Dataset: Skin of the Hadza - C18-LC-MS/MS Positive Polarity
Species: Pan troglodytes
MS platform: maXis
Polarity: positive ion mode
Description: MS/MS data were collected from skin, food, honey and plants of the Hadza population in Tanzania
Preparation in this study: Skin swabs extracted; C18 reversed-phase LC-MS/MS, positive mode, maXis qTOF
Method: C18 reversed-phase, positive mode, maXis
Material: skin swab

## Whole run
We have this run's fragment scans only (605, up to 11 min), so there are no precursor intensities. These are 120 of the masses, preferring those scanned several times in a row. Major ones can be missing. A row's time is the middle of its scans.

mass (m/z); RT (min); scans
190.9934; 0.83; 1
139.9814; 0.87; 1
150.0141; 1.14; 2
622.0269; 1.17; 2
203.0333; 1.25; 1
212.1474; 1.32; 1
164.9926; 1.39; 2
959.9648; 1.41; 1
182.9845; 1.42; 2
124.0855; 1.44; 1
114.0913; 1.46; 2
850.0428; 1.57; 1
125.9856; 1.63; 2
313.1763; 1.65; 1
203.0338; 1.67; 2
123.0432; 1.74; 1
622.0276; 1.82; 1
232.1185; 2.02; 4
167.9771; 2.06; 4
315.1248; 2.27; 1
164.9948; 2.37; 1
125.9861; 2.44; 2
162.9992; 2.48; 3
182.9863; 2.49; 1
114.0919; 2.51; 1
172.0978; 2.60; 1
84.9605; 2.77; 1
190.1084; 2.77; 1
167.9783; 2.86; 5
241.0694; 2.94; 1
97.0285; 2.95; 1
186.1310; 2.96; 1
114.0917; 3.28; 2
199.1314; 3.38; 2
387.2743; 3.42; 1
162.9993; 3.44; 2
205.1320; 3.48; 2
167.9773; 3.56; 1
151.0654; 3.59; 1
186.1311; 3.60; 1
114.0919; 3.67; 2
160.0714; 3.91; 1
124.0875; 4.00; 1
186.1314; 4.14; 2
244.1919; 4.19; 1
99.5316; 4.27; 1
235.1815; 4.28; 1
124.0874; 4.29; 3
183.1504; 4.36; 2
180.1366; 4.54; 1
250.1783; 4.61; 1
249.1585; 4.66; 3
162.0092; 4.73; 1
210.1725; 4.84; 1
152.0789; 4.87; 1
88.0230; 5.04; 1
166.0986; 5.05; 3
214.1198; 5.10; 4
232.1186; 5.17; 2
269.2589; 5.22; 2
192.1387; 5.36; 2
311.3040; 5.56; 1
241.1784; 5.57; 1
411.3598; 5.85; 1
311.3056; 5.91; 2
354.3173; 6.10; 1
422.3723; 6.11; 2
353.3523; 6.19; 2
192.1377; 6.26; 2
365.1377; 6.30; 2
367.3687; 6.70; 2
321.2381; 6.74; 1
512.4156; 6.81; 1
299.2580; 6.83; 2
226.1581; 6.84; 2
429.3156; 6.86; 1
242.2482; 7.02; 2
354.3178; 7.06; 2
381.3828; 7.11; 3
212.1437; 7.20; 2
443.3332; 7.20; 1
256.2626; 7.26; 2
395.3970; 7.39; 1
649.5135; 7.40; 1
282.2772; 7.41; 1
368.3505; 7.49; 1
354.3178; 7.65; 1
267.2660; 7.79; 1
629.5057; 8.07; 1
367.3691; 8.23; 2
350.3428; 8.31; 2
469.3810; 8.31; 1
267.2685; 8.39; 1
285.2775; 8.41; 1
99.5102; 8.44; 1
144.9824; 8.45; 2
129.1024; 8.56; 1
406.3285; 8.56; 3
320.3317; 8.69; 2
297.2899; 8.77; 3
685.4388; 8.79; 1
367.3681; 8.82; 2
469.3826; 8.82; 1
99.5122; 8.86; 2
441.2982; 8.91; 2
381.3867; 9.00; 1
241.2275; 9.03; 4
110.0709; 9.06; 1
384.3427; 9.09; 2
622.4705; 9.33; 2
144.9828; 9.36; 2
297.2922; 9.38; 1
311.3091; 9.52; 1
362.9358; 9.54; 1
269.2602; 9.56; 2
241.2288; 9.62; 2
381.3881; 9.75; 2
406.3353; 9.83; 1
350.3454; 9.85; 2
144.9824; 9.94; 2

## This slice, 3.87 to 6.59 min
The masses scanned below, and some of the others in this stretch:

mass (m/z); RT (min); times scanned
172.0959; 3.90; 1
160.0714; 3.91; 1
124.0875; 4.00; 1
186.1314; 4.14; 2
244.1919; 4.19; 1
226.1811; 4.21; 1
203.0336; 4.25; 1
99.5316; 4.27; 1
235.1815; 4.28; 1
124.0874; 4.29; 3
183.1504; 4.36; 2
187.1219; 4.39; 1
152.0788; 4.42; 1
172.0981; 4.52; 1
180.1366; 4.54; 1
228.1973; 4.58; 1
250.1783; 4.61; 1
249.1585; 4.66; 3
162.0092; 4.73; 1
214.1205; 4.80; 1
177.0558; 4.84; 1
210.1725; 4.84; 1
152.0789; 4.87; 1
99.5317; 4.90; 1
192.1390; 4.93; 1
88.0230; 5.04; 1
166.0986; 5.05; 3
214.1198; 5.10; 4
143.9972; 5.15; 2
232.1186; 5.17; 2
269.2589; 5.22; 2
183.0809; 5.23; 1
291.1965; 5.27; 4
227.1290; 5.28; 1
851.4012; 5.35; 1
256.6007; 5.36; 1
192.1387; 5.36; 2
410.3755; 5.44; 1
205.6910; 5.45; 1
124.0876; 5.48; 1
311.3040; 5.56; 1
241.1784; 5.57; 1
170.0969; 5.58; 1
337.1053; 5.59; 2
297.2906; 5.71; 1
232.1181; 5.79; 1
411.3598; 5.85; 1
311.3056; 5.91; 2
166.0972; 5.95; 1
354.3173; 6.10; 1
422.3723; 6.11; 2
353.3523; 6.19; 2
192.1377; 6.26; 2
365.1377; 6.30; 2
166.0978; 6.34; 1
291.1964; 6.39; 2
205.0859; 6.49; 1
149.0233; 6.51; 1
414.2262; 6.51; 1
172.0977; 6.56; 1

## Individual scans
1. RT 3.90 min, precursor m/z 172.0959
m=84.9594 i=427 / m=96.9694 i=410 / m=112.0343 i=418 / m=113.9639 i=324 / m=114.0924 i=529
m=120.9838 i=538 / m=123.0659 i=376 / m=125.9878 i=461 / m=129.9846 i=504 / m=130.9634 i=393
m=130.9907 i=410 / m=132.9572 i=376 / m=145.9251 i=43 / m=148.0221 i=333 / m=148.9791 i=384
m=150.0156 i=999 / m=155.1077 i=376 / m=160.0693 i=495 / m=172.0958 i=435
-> Ion formula probably C8H14NO3+. A better scan would help confirm this. Some main peaks are unassigned, so the spectrum may be mixed.

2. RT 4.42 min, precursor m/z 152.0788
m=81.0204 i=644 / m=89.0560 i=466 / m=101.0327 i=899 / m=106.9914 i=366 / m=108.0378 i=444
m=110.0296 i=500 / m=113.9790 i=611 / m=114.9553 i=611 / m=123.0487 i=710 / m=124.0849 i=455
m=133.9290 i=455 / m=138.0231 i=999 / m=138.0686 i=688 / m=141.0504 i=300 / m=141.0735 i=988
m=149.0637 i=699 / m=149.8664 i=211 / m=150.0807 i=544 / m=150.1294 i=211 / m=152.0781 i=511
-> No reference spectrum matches. Formula: undetermined. Neutral losses: CO to 124.0849.

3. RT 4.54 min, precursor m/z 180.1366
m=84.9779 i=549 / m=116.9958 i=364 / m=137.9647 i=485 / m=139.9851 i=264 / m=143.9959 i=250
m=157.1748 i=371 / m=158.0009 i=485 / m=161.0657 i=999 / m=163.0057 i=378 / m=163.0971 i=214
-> Ion formula probably C9H19NNaO+. This ion alone may not settle the call. Some main peaks are unassigned, so the spectrum may be mixed.

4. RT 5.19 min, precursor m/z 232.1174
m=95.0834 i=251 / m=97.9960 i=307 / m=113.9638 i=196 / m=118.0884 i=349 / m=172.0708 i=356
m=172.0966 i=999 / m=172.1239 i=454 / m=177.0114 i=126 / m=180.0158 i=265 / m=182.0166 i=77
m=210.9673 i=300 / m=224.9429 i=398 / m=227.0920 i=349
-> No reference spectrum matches. Formula: undetermined. Neutral losses: C2H4O2 to 172.0966. Fragments with one fitting formula: 172.0708 C6H10N3O3+.

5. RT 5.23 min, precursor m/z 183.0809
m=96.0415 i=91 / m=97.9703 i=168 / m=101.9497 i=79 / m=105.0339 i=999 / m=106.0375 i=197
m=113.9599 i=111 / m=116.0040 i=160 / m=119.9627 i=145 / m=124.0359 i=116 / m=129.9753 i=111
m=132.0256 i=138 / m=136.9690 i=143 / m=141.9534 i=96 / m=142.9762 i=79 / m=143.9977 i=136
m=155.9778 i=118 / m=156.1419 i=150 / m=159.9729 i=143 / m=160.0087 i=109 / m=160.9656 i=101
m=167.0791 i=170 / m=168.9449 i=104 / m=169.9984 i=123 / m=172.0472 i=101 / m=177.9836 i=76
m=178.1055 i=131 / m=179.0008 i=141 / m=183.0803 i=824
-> [M+H]+ of C13H10O; best candidate, uncertain: Benzophenone, O=C(c1ccccc1)c1ccccc1. Some main peaks are unassigned, so the spectrum may be mixed.

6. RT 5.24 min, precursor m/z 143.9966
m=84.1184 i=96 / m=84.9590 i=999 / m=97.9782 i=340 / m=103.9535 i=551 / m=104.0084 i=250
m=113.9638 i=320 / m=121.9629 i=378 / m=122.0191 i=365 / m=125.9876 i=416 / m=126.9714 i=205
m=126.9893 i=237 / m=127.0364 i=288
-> Likely inorganic or metal-containing ion. A better scan would help confirm this.

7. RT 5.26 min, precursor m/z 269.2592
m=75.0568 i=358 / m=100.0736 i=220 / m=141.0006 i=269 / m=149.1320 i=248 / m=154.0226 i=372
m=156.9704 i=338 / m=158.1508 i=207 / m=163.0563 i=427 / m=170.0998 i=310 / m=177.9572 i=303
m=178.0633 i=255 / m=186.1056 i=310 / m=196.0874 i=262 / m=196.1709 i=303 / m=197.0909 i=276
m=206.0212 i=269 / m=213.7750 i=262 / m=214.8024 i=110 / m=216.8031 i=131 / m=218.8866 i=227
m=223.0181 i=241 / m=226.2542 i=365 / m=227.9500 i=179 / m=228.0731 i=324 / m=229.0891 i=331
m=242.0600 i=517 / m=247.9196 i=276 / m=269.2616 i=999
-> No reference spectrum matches. Formula: undetermined. Neutral losses: HNCO to 226.2542. Fragments with one fitting formula: 75.0568 C2H7N2O+.

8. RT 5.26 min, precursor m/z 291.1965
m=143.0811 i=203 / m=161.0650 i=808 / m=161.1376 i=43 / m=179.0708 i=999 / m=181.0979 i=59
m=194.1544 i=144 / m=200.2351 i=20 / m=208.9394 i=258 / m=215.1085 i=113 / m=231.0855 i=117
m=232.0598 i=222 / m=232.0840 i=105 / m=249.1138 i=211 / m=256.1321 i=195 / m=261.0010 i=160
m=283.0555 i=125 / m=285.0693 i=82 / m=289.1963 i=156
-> [M+H]+ of C18H26O3; a weak lead is Octinoxate, CCCCC(CC)COC(=O)C=Cc1ccc(OC)cc1 or something close to it. Some main peaks are unassigned, so the spectrum may be mixed.

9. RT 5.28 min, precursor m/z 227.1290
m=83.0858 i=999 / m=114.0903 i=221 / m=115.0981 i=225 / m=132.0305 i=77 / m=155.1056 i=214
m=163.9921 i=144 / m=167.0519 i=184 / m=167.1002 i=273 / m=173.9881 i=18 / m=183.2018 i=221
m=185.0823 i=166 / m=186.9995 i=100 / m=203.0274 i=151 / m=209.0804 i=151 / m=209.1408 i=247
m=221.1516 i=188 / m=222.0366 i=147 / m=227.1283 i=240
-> Ion formula probably C12H19O4+. This ion alone may not settle the call. Some main peaks are unassigned, so the spectrum may be mixed.

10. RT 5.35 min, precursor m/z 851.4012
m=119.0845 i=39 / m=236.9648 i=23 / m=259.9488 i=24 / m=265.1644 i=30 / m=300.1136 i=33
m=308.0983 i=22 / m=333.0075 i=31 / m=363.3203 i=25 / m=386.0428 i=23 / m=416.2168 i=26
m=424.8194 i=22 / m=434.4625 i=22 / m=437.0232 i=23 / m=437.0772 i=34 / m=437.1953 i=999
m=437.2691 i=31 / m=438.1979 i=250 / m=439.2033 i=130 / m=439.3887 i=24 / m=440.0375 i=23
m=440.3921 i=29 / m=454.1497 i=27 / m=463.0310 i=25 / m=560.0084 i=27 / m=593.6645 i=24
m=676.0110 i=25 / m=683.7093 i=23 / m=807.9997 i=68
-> Ion formula probably C48H60NaO12+.

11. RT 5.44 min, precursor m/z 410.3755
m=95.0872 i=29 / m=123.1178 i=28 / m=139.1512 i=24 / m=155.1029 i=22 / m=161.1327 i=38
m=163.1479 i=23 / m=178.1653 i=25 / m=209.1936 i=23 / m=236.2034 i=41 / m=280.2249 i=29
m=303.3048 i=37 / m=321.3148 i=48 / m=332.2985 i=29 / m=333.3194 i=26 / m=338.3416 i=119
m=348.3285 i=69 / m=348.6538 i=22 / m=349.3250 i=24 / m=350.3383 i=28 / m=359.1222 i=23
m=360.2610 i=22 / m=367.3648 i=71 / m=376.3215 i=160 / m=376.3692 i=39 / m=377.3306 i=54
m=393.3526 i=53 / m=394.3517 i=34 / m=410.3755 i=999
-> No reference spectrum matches. Formula: undetermined. Fragments with one fitting formula: 123.1178 C9H15+.

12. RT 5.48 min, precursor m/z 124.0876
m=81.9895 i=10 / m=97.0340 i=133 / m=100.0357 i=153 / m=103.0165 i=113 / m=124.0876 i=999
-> Ion formula probably C6H10N3+. A better scan would help confirm this.

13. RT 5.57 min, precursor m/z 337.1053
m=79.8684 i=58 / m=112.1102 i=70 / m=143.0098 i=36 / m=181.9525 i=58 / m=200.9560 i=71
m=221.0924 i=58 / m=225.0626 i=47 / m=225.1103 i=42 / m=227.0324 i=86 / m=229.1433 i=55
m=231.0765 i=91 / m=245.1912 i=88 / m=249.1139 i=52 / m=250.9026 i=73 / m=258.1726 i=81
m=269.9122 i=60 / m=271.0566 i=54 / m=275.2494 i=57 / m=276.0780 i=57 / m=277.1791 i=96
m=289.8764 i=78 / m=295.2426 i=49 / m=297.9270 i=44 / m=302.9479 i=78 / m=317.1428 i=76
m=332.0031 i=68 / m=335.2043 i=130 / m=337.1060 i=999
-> Ion formula probably C18H18NaO5+. This ion alone may not settle the call.

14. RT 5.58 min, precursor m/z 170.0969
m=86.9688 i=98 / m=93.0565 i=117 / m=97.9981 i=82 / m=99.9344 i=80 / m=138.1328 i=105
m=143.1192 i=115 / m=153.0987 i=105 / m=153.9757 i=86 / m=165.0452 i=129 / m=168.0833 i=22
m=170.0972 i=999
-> Ion formula probably C12H12N+.

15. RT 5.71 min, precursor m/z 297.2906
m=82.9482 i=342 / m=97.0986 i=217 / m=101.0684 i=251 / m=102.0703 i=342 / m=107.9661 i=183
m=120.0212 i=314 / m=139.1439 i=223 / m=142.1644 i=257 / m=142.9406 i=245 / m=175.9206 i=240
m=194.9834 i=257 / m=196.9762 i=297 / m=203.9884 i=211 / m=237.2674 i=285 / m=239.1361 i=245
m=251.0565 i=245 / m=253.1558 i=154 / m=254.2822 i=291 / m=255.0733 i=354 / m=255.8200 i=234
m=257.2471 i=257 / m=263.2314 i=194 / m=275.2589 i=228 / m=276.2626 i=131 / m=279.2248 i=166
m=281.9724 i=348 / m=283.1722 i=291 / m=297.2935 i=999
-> Ion formula probably C18H37N2O+. A better scan would help confirm this. Some main peaks are unassigned, so the spectrum may be mixed.

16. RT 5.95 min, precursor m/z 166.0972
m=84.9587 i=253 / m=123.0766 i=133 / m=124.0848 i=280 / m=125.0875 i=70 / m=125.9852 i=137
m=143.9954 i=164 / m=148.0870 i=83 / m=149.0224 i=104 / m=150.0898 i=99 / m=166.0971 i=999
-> Ion formula probably C8H12N3O+. A better scan would help confirm this. Some main peaks are unassigned, so the spectrum may be mixed.

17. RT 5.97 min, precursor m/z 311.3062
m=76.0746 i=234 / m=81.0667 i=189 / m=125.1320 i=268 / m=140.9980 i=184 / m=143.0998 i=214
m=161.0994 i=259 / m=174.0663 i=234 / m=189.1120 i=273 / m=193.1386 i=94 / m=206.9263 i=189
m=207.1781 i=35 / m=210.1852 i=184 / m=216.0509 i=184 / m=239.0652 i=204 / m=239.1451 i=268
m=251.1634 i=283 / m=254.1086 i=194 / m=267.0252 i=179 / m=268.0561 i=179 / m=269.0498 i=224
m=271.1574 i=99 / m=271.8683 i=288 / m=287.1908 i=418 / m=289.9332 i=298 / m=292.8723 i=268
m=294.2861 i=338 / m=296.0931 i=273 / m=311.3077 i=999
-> Ion formula probably C19H39N2O+. A better scan would help confirm this. Some main peaks are unassigned, so the spectrum may be mixed.

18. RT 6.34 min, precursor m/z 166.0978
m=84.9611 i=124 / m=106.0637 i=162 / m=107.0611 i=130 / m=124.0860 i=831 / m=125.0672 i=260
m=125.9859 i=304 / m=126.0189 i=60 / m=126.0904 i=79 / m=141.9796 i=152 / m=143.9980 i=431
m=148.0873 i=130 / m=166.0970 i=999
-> Ion formula probably C8H12N3O+. A better scan would help confirm this.

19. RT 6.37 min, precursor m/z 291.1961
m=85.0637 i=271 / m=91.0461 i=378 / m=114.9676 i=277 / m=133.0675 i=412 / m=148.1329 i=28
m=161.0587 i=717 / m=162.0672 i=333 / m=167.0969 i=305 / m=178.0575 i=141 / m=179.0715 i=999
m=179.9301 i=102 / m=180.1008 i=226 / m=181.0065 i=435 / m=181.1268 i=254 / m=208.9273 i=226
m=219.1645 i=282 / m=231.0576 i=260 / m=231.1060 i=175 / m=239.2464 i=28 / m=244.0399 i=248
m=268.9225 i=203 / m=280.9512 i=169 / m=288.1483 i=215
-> [M+H]+ of C18H26O3; a weak lead is Octinoxate, CCCCC(CC)COC(=O)C=Cc1ccc(OC)cc1 or something close to it. Some main peaks are unassigned, so the spectrum may be mixed.

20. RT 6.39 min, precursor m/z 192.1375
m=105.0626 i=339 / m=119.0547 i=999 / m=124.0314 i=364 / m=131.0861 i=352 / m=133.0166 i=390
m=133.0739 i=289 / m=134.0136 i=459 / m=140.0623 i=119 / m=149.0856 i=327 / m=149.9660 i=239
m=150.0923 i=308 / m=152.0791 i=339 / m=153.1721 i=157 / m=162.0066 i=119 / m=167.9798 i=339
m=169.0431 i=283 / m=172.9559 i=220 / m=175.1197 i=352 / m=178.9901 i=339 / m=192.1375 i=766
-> Ion formula probably C12H18NO+. A better scan would help confirm this. Some main peaks are unassigned, so the spectrum may be mixed.

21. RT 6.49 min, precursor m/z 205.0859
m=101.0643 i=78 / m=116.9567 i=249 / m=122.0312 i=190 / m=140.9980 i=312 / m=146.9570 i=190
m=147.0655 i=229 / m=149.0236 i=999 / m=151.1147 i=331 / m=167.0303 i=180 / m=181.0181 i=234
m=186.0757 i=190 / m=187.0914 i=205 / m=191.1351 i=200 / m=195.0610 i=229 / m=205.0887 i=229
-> Ion formula probably C12H13O3+. Possibly formed in the source. Some main peaks are unassigned, so the spectrum may be mixed.

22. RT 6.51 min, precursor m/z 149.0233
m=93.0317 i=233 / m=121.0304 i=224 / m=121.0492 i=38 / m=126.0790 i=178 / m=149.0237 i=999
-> Composition C8H5O3+; not identified further. A better scan would help confirm this.

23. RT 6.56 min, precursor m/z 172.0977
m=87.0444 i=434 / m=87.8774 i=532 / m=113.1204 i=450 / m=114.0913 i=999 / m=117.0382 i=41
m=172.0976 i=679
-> Likely formula C8H13NO3 ([M+H]+, ion C8H14NO3+).
Peak formulas, by exact mass:
87.0444: C4H7O2+
114.0913: C6H12NO+
172.0976: C8H14NO3+ precursor

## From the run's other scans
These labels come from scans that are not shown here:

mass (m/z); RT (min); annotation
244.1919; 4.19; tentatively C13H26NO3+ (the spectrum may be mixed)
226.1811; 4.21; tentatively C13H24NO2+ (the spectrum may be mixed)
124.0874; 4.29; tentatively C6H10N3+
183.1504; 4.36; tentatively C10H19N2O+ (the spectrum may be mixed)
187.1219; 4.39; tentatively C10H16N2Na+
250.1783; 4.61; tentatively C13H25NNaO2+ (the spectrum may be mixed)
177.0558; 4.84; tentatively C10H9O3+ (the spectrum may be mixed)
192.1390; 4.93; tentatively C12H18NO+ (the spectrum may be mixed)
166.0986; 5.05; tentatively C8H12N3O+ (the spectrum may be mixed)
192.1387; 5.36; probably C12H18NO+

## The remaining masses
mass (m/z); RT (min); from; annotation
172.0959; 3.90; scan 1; tentatively C8H14NO3+ (the spectrum may be mixed)
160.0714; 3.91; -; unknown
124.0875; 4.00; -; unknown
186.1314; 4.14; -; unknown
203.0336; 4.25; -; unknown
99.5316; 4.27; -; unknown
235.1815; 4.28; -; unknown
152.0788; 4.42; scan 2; unknown
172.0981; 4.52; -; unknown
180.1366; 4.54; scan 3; tentatively C9H19NNaO+ (the spectrum may be mixed)
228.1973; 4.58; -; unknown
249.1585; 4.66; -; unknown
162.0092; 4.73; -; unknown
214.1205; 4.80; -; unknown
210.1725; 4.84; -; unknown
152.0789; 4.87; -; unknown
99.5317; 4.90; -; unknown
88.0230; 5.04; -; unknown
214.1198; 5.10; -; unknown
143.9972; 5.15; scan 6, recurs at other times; probably an inorganic or metal-containing ion (perhaps background, or a peak's tail)
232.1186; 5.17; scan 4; unknown
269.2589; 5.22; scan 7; unknown
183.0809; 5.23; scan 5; tentatively Benzophenone, C13H10O [M+H]+ (the spectrum may be mixed), usually a lab contaminant
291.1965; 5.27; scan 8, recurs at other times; tentatively Octinoxate or an isomer, C18H26O3 [M+H]+ (the spectrum may be mixed), usually a lab contaminant (perhaps background, or a peak's tail)
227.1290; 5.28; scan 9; tentatively C12H19O4+ (the spectrum may be mixed)
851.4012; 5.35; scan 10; tentatively C48H60NaO12+
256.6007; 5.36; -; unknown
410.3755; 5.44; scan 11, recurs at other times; unknown (perhaps background, or a peak's tail)
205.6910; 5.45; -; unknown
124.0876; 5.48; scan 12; tentatively C6H10N3+
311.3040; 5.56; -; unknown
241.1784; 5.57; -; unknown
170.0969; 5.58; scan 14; tentatively C12H12N+
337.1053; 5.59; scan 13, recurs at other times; tentatively C18H18NaO5+ (perhaps background, or a peak's tail)
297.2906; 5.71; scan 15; tentatively C18H37N2O+ (the spectrum may be mixed)
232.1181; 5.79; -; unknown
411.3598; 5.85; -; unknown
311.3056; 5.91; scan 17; tentatively C19H39N2O+ (the spectrum may be mixed)
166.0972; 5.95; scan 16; tentatively C8H12N3O+ (the spectrum may be mixed)
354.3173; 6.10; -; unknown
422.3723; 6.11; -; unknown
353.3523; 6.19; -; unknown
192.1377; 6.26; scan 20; tentatively C12H18NO+ (the spectrum may be mixed)
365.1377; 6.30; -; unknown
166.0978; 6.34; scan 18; tentatively C8H12N3O+
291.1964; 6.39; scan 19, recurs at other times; tentatively Octinoxate or an isomer, C18H26O3 [M+H]+ (the spectrum may be mixed), usually a lab contaminant (perhaps background, or a peak's tail)
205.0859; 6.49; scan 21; tentatively C12H13O3+ (the spectrum may be mixed)
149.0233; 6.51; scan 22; probably C8H5O3+
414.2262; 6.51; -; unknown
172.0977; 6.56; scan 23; probably C8H13NO3 [M+H]+